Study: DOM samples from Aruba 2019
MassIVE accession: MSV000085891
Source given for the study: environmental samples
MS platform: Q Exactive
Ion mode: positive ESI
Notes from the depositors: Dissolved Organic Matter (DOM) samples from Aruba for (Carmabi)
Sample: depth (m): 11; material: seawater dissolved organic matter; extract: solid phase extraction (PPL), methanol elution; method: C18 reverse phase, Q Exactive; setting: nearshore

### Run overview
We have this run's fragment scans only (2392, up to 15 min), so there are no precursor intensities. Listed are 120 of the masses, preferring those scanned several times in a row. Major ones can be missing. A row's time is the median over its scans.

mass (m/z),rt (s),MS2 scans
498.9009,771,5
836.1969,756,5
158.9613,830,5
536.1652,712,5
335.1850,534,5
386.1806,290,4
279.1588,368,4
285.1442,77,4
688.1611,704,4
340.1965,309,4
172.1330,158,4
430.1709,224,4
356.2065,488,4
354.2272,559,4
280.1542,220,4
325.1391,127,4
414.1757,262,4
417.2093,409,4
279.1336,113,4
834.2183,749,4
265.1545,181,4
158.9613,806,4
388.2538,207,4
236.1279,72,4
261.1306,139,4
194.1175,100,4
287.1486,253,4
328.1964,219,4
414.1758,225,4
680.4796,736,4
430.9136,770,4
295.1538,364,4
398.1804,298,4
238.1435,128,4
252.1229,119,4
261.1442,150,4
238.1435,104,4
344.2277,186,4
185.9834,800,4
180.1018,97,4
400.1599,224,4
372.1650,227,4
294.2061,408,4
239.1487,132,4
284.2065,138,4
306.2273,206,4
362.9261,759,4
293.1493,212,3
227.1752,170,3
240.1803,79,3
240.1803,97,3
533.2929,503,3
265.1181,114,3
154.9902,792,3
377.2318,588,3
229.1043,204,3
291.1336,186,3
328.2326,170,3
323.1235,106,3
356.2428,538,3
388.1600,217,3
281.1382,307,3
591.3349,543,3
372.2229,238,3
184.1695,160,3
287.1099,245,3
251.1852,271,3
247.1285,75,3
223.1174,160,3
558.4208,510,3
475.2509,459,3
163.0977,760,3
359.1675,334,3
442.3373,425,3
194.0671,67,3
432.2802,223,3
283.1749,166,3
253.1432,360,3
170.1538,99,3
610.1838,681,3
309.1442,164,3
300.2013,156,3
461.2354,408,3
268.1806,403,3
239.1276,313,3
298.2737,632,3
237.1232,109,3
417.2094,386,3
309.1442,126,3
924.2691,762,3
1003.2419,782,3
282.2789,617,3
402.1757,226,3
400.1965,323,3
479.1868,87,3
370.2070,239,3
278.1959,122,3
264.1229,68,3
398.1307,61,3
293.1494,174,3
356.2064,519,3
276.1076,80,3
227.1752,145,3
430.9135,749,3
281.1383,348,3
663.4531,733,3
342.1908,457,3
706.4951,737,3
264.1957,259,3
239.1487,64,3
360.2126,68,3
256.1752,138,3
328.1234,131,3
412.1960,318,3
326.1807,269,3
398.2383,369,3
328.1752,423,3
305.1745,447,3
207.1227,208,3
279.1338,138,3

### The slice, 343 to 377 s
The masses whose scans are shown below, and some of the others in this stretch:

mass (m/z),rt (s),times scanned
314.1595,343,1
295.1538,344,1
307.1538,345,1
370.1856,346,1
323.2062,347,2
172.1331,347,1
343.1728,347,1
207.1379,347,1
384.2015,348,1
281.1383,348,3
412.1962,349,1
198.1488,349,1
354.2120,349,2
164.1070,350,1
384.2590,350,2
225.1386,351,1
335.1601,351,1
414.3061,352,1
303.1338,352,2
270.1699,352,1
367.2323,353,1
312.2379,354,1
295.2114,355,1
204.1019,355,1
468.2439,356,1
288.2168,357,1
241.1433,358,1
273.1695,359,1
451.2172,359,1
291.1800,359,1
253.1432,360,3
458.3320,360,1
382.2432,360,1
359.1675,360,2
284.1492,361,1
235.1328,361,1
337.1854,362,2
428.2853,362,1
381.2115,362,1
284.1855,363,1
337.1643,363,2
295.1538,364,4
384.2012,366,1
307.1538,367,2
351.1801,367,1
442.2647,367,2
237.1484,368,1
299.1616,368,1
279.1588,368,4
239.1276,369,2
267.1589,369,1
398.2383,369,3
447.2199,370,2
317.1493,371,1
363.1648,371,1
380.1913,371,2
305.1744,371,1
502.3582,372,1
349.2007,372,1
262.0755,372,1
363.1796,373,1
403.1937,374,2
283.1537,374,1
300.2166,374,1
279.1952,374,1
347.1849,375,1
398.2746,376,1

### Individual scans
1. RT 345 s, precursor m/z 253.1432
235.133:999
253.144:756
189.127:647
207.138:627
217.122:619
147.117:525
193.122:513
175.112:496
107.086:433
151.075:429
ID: Assigned ions: 235.133 C14H19O3+, 207.138 C13H19O2+, 189.127 C13H17O+. Ion formula C14H21O4+; adduct and structure open.

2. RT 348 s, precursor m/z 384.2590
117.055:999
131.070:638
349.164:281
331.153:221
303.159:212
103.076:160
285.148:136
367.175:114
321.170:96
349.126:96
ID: Assigned ions: 131.070 C6H11O3+, 117.055 C5H9O3+. C17H38NO8+; most likely C17H34O8 as [M+NH4]+. No structure assigned.

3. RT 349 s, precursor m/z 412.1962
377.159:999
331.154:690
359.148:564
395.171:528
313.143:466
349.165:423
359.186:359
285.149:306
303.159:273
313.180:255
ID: Assigned product ions: 395.171 C20H27O8+, 377.159 C20H25O7+, 331.154 C19H23O5+, 313.143 C19H21O4+. C20H30NO8+; most likely C20H26O8 as [M+NH4]+. No structure assigned.

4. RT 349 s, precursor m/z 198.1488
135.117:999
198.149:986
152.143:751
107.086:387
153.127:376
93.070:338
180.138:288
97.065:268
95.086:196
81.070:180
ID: Assigned ions: 152.143 C10H18N+, 135.117 C10H15+, 107.086 C8H11+. Ion formula C11H20NO2+; adduct and structure open.

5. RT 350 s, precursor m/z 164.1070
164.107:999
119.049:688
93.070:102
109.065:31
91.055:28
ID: Assigned product ions: 119.049 C8H7O+, 93.070 C7H9+. Ion formula C10H14NO+; adduct and structure open.

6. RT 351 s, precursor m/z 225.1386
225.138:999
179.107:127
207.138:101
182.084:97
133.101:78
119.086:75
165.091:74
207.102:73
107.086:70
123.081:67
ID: Fragments with one fitting formula: 133.101 C10H13+, 119.086 C9H11+.

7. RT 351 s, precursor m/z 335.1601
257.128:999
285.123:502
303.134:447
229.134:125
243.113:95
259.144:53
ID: Fragment formulas: 303.134 C16H19N2O4+, 285.123 C16H17N2O3+, 257.128 C15H17N2O2+, 229.134 C14H17N2O+. C17H23N2O5+; most likely C17H22N2O5 as [M+H]+. No structure assigned.

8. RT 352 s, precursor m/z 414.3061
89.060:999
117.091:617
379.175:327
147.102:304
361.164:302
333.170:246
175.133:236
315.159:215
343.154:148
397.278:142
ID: Assigned product ions: 117.091 C6H13O2+, 89.060 C4H9O2+. C19H44NO8+; most likely C19H40O8 as [M+NH4]+. No structure assigned.
Ranked candidates for C19H40O8 [M+NH4]+:
- OCCCOCCCOCCCOCCCOCCCOCCOCCO (in silico) (10%)
- none of these (90%)

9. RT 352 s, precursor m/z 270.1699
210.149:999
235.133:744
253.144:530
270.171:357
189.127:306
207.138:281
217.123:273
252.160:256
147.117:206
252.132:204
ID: Assigned ions: 253.144 C14H21O4+, 235.133 C14H19O3+, 210.149 C12H20NO2+. C14H24NO4+; most likely C14H23NO4 as [M+H]+. No structure assigned.
Ranked candidates for C14H23NO4 [M+H]+:
- CC(C)=CCCC(C)=CCNC(CC(=O)O)C(=O)O (8%)
- CCC=CCC=CCCCNC(CC(=O)O)C(=O)O (in silico) (3%)
- none of these (89%)

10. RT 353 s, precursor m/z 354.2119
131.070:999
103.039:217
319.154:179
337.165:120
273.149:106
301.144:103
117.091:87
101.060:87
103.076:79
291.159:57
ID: Peaks explained: 131.070 C6H11O3+, 117.091 C6H13O2+, 103.076 C5H11O2+, 103.039 C4H7O3+, 101.060 C5H9O2+. C15H32NO8+; most likely C15H28O8 as [M+NH4]+. No structure assigned.

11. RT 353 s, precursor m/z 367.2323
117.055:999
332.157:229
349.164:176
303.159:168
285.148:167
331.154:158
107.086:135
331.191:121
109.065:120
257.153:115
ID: Elutes with scan 2, and together they fit one molecule, C17H34O8, as [M+NH4]+ there and [M+H]+ here. So this ion is probably C17H35O8+.

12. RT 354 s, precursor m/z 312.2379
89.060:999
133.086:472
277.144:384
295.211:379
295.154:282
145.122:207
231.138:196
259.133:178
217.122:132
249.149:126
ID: Fragments: 295.211 C14H31O6+, 133.086 C6H13O3+, 89.060 C4H9O2+. [M+NH4]+ of C14H30O6; best candidate, uncertain: 2-[2-[2-[2-(2-butoxyethoxy)ethoxy]ethoxy]ethoxy]ethanol, CCCCOCCOCCOCCOCCOCCO.
Ranked candidates for C14H30O6 [M+NH4]+:
- 2-[2-[2-[2-(2-butoxyethoxy)ethoxy]ethoxy]ethoxy]ethanol, CCCCOCCOCCOCCOCCOCCO (62%)
- none of these (38%)

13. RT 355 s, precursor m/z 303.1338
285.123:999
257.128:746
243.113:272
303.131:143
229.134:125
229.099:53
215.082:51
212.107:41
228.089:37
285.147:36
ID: Peaks explained: 285.123 C16H17N2O3+, 257.128 C15H17N2O2+, 243.113 C14H15N2O2+, 229.134 C14H17N2O+, 215.082 C12H11N2O2+, 212.107 C14H14NO+. Ion formula C16H19N2O4+; adduct and structure open.

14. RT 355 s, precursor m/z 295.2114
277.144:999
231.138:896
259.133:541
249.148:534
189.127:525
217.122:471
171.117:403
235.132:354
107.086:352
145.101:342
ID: Appears at about the same time as scan 12, and the two masses fit one molecule, C14H30O6, as [M+NH4]+ there and [M+H]+ here. So this ion is probably C14H31O6+.

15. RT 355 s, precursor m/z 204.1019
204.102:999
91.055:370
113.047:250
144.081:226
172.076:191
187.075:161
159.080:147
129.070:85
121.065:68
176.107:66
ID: Peaks explained: 172.076 C11H10NO+, 144.081 C10H10N+, 91.055 C7H7+. Ion formula C12H14NO2+; adduct and structure open.

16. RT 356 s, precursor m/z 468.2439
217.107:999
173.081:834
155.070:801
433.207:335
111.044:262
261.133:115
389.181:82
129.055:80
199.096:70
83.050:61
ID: Assigned ions: 217.107 C10H17O5+, 173.081 C8H13O4+, 155.070 C8H11O3+. C20H38NO11+; most likely C20H34O11 as [M+NH4]+. No structure assigned. Likely class: Carboxylic acids and derivatives.
Ranked candidates for C20H34O11 [M+NH4]+:
- O=C(O)CCCCC(=O)OCCOCCOCCOCCOC(=O)CCCCC(=O)O (7%)
- O=C(CCCCC(=O)OCCOCCOC(=O)CCCCC(=O)OCCO)OCCO (in silico) (5%)
- none of these (88%)

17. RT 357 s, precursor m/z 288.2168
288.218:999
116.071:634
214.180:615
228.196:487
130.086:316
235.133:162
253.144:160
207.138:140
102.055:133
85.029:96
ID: Fragments: 228.196 C13H26NO2+, 214.180 C12H24NO2+, 207.138 C13H19O2+, 130.086 C6H12NO2+, 116.071 C5H10NO2+, 102.055 C4H8NO2+. Ion formula C15H30NO4+; adduct and structure open.

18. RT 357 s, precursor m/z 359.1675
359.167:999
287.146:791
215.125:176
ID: Assigned ions: 287.146 C12H24NaO6+, 215.125 C9H20NaO4+. C15H28NaO8+; most likely C15H28O8 as [M+Na]+. No structure assigned.
Ranked candidates for C15H28O8 [M+Na]+:
- C=COCCOCCOCCOCCOCCOCCC(=O)O (19%)
- O=C(O)CCOCCOCCCCCOCCOCCC(=O)O (in silico) (3%)
- none of these (78%)

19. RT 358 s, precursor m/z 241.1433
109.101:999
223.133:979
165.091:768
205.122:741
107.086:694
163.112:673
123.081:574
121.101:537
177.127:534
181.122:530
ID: Assigned ions: 223.133 C13H19O3+, 109.101 C8H13+. Ion formula C13H21O4+; adduct and structure open.

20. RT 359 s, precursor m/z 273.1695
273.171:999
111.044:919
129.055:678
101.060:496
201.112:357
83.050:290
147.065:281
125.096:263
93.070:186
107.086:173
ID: Assigned ions: 201.112 C10H17O4+, 129.055 C6H9O3+, 111.044 C6H7O2+, 101.060 C5H9O2+. Ion formula C14H25O5+; adduct and structure open.

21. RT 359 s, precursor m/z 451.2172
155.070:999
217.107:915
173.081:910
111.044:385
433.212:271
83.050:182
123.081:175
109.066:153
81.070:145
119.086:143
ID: Appears at about the same time as scan 16, and together they fit one molecule, C20H34O11, as [M+NH4]+ there and [M+H]+ here. The ion is then C20H35O11+.

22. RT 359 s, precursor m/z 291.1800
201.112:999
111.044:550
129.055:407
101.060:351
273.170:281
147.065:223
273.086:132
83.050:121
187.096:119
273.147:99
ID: Assigned ions: 273.170 C14H25O5+, 201.112 C10H17O4+, 147.065 C6H11O4+, 129.055 C6H9O3+, 111.044 C6H7O2+, 101.060 C5H9O2+. C14H27O6+; most likely C14H26O6 as [M+H]+. No structure assigned. Likely class: Fatty Acyls.
Ranked candidates for C14H26O6 [M+H]+:
- AA-BD2 linear, O=C(CCCCC(=O)OCCCCO)OCCCCO (11%)
- bis(3-hydroxybutyl) hexanedioate, CC(O)CCOC(=O)CCCCC(=O)OCCC(C)O (6%)
- bis(3-hydroxy-2-methylpropyl) hexanedioate, CC(CO)COC(=O)CCCCC(=O)OCC(C)CO (3%)
- none of these (80%)

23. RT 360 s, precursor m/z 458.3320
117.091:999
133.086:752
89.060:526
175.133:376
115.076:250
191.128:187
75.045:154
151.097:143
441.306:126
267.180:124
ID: Assigned product ions: 133.086 C6H13O3+, 117.091 C6H13O2+, 89.060 C4H9O2+. C21H48NO9+; most likely C21H44O9 as [M+NH4]+. No structure assigned.
Ranked candidates for C21H44O9 [M+NH4]+:
- CC(CO)OCC(C)OCC(C)OCC(C)OCC(C)OCCOCCOCCO (in silico) (4%)
- CC(CO)OCC(C)OCC(C)OCC(C)OCC(C)OCC(C)OCC(O)CO (3%)
- OCCCOCCCOCCCOCCCOCCCOCCCOCC(O)CO (in silico) (3%)
- none of these (90%)

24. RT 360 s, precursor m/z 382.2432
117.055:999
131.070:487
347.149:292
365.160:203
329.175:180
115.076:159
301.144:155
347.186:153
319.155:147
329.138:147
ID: Fragments: 131.070 C6H11O3+, 117.055 C5H9O3+. Tentative composition C17H36NO8+.

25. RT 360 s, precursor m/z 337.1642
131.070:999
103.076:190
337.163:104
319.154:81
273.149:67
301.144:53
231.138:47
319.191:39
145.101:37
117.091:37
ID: Peaks explained: 319.154 C18H23O5+, 301.144 C18H21O4+, 273.149 C17H21O3+, 231.138 C15H19O2+, 131.070 C6H11O3+, 103.076 C5H11O2+. C18H25O6+; most likely C18H24O6 as [M+H]+. No structure assigned.

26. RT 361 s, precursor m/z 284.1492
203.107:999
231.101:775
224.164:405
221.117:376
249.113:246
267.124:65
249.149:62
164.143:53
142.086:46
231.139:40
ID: Fragments: 267.124 C14H19O5+, 249.113 C14H17O4+, 231.101 C14H15O3+, 221.117 C13H17O3+, 203.107 C13H15O2+, 164.143 C11H18N+. Ion formula C14H22NO5+; adduct and structure open.

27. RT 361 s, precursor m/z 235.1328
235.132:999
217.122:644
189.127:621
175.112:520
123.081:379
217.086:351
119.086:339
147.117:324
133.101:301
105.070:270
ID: Peaks explained: 217.122 C14H17O2+, 189.127 C13H17O+, 175.112 C12H15O+. Ion formula C14H19O3+; adduct and structure open.

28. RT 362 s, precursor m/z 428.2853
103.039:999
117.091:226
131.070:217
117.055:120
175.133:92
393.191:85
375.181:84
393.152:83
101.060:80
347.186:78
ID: Tentative composition C19H42NO9+. The call may need more than this one scan.

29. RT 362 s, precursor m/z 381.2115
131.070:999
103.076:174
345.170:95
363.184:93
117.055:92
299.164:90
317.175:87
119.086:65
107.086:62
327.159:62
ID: Ranked ion formulas (unconfirmed): C17H33O9+, score 0.59. If right, neutral C17H32O9, [M+H]+. If C17H33O9+: assigned product ions: 131.070 C6H11O3+, 119.086 C9H11+, 117.055 C5H9O3+, 103.076 C5H11O2+.

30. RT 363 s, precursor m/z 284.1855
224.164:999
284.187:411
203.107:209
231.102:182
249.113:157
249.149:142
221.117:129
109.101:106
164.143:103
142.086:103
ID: Peaks explained: 249.149 C15H21O3+, 224.164 C13H22NO2+, 221.117 C13H17O3+, 203.107 C13H15O2+, 164.143 C11H18N+, 109.101 C8H13+. Ion formula C15H26NO4+; adduct and structure open.

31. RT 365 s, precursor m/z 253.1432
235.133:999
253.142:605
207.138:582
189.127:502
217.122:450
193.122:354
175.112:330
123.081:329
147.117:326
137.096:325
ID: Assigned product ions: 235.133 C14H19O3+, 217.122 C14H17O2+, 207.138 C13H19O2+, 193.122 C12H17O2+, 189.127 C13H17O+, 175.112 C12H15O+. C14H21O4+; most likely C14H20O4 as [M+H]+. No structure assigned.

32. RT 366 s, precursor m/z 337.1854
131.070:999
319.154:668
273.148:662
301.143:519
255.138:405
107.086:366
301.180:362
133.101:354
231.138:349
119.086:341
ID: Appears at about the same time as scan 18, and together they fit one molecule, C15H28O8, as [M+Na]+ there and [M+H]+ here. So this ion is probably C15H29O8+.

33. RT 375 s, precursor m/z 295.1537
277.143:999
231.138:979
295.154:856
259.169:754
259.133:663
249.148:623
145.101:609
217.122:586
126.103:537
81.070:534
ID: Peaks explained: 277.143 C16H21O4+, 259.133 C16H19O3+, 249.148 C15H21O3+, 231.138 C15H19O2+, 217.122 C14H17O2+, 145.101 C11H13+. C16H23O5+; most likely C16H22O5 as [M+H]+. No structure assigned.

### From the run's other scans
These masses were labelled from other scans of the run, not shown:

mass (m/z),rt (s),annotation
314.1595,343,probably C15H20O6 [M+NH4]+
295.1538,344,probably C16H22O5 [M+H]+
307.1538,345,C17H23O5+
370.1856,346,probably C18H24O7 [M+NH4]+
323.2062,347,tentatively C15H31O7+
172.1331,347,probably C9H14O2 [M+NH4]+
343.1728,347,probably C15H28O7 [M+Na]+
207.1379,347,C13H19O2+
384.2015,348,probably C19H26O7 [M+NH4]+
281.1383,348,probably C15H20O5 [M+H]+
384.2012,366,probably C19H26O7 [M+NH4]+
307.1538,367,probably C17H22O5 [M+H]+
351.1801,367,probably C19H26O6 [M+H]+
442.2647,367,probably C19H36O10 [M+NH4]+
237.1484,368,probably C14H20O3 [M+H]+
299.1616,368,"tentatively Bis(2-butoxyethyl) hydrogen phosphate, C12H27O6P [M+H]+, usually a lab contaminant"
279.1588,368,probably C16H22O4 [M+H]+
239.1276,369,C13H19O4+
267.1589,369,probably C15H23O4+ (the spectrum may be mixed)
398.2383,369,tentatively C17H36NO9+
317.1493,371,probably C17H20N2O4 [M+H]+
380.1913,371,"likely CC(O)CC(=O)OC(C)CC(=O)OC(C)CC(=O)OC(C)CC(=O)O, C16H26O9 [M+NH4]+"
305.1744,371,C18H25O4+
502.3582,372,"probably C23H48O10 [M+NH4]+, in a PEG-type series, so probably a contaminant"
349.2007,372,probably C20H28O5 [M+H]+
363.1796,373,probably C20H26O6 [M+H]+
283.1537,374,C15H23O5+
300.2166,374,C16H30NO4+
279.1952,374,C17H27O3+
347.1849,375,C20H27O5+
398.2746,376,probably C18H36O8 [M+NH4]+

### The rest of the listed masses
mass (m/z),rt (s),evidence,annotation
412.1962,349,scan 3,probably C20H26O8 [M+NH4]+
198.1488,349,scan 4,C11H20NO2+
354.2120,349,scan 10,probably C15H28O8 [M+NH4]+
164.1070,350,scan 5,C10H14NO+
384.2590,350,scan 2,probably C17H34O8 [M+NH4]+
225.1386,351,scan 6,unlabelled
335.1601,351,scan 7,probably C17H22N2O5 [M+H]+
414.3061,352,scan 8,"probably C19H40O8 [M+NH4]+, in a PEG-type series, so probably a contaminant"
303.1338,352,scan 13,C16H19N2O4+
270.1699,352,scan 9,probably C14H23NO4 [M+H]+
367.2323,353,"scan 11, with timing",probably [M+H]+ of the molecule that gives 384.2590 (C17H34O8)
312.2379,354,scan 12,"tentatively 2-[2-[2-[2-(2-butoxyethoxy)ethoxy]ethoxy]ethoxy]ethanol, C14H30O6 [M+NH4]+, usually a lab contaminant"
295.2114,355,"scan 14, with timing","probably [M+H]+ of the molecule that gives 312.2379 (C14H30O6), usually a lab contaminant"
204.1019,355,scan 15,C12H14NO2+
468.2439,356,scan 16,probably C20H34O11 [M+NH4]+
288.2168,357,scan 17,C15H30NO4+
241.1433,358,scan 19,C13H21O4+
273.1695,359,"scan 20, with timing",probably [M+H-H2O]+ of the molecule that gives 291.1800 (C14H26O6)
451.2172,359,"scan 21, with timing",probably [M+H]+ of the molecule that gives 468.2439 (C20H34O11)
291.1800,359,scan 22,probably C14H26O6 [M+H]+
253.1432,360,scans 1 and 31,probably C14H20O4 [M+H]+
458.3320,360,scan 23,"probably C21H44O9 [M+NH4]+, in a PEG-type series, so probably a contaminant"
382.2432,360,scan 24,tentatively C17H36NO8+
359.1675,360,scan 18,probably C15H28O8 [M+Na]+
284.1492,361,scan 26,C14H22NO5+
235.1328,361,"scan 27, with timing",probably [M+H-H2O]+ of the molecule that gives 253.1432 (C14H20O4)
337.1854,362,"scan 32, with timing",probably [M+H]+ of the molecule that gives 359.1675 (C15H28O8)
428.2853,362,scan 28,tentatively C19H42NO9+
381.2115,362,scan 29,unlabelled
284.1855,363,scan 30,C15H26NO4+
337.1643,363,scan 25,probably C18H24O6 [M+H]+
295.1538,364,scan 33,probably C16H22O5 [M+H]+
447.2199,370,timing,probably [M+Na]+ of the molecule that gives 442.2647 (C19H36O10)
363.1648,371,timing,probably [M+H]+ of the molecule that gives 380.1913 (C16H26O9)
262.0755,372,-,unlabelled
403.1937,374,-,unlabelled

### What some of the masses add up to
- At 350 s, 2 masses probably come from one molecule, C17H34O8: 384.2590 [M+NH4]+ and 367.2323 [M+H]+.
- At 354 s, 2 masses probably come from one molecule, tentatively 2-[2-[2-[2-(2-butoxyethoxy)ethoxy]ethoxy]ethoxy]ethanol (C14H30O6), usually a lab contaminant: 312.2379 [M+NH4]+ and 295.2114 [M+H]+.
- At 356 s, 2 masses probably come from one molecule, C20H34O11: 468.2439 [M+NH4]+ and 451.2172 [M+H]+.
- At 359 s, 2 masses probably come from one molecule, C14H26O6: 291.1800 [M+H]+ and 273.1695 [M+H-H2O]+.
- At 360 s, 2 masses probably come from one molecule, C14H20O4: 253.1432 [M+H]+ and 235.1328 [M+H-H2O]+.
- At 360 s, 2 masses probably come from one molecule, C15H28O8: 359.1675 [M+Na]+ and 337.1854 [M+H]+.
- At 367 s, 2 masses probably come from one molecule, C19H36O10: 442.2647 [M+NH4]+ and 447.2199 [M+Na]+.
- At 371 s, 2 masses probably come from one molecule, likely CC(O)CC(=O)OC(C)CC(=O)OC(C)CC(=O)OC(C)CC(=O)O (C16H26O9): 380.1913 [M+NH4]+ and 363.1648 [M+H]+.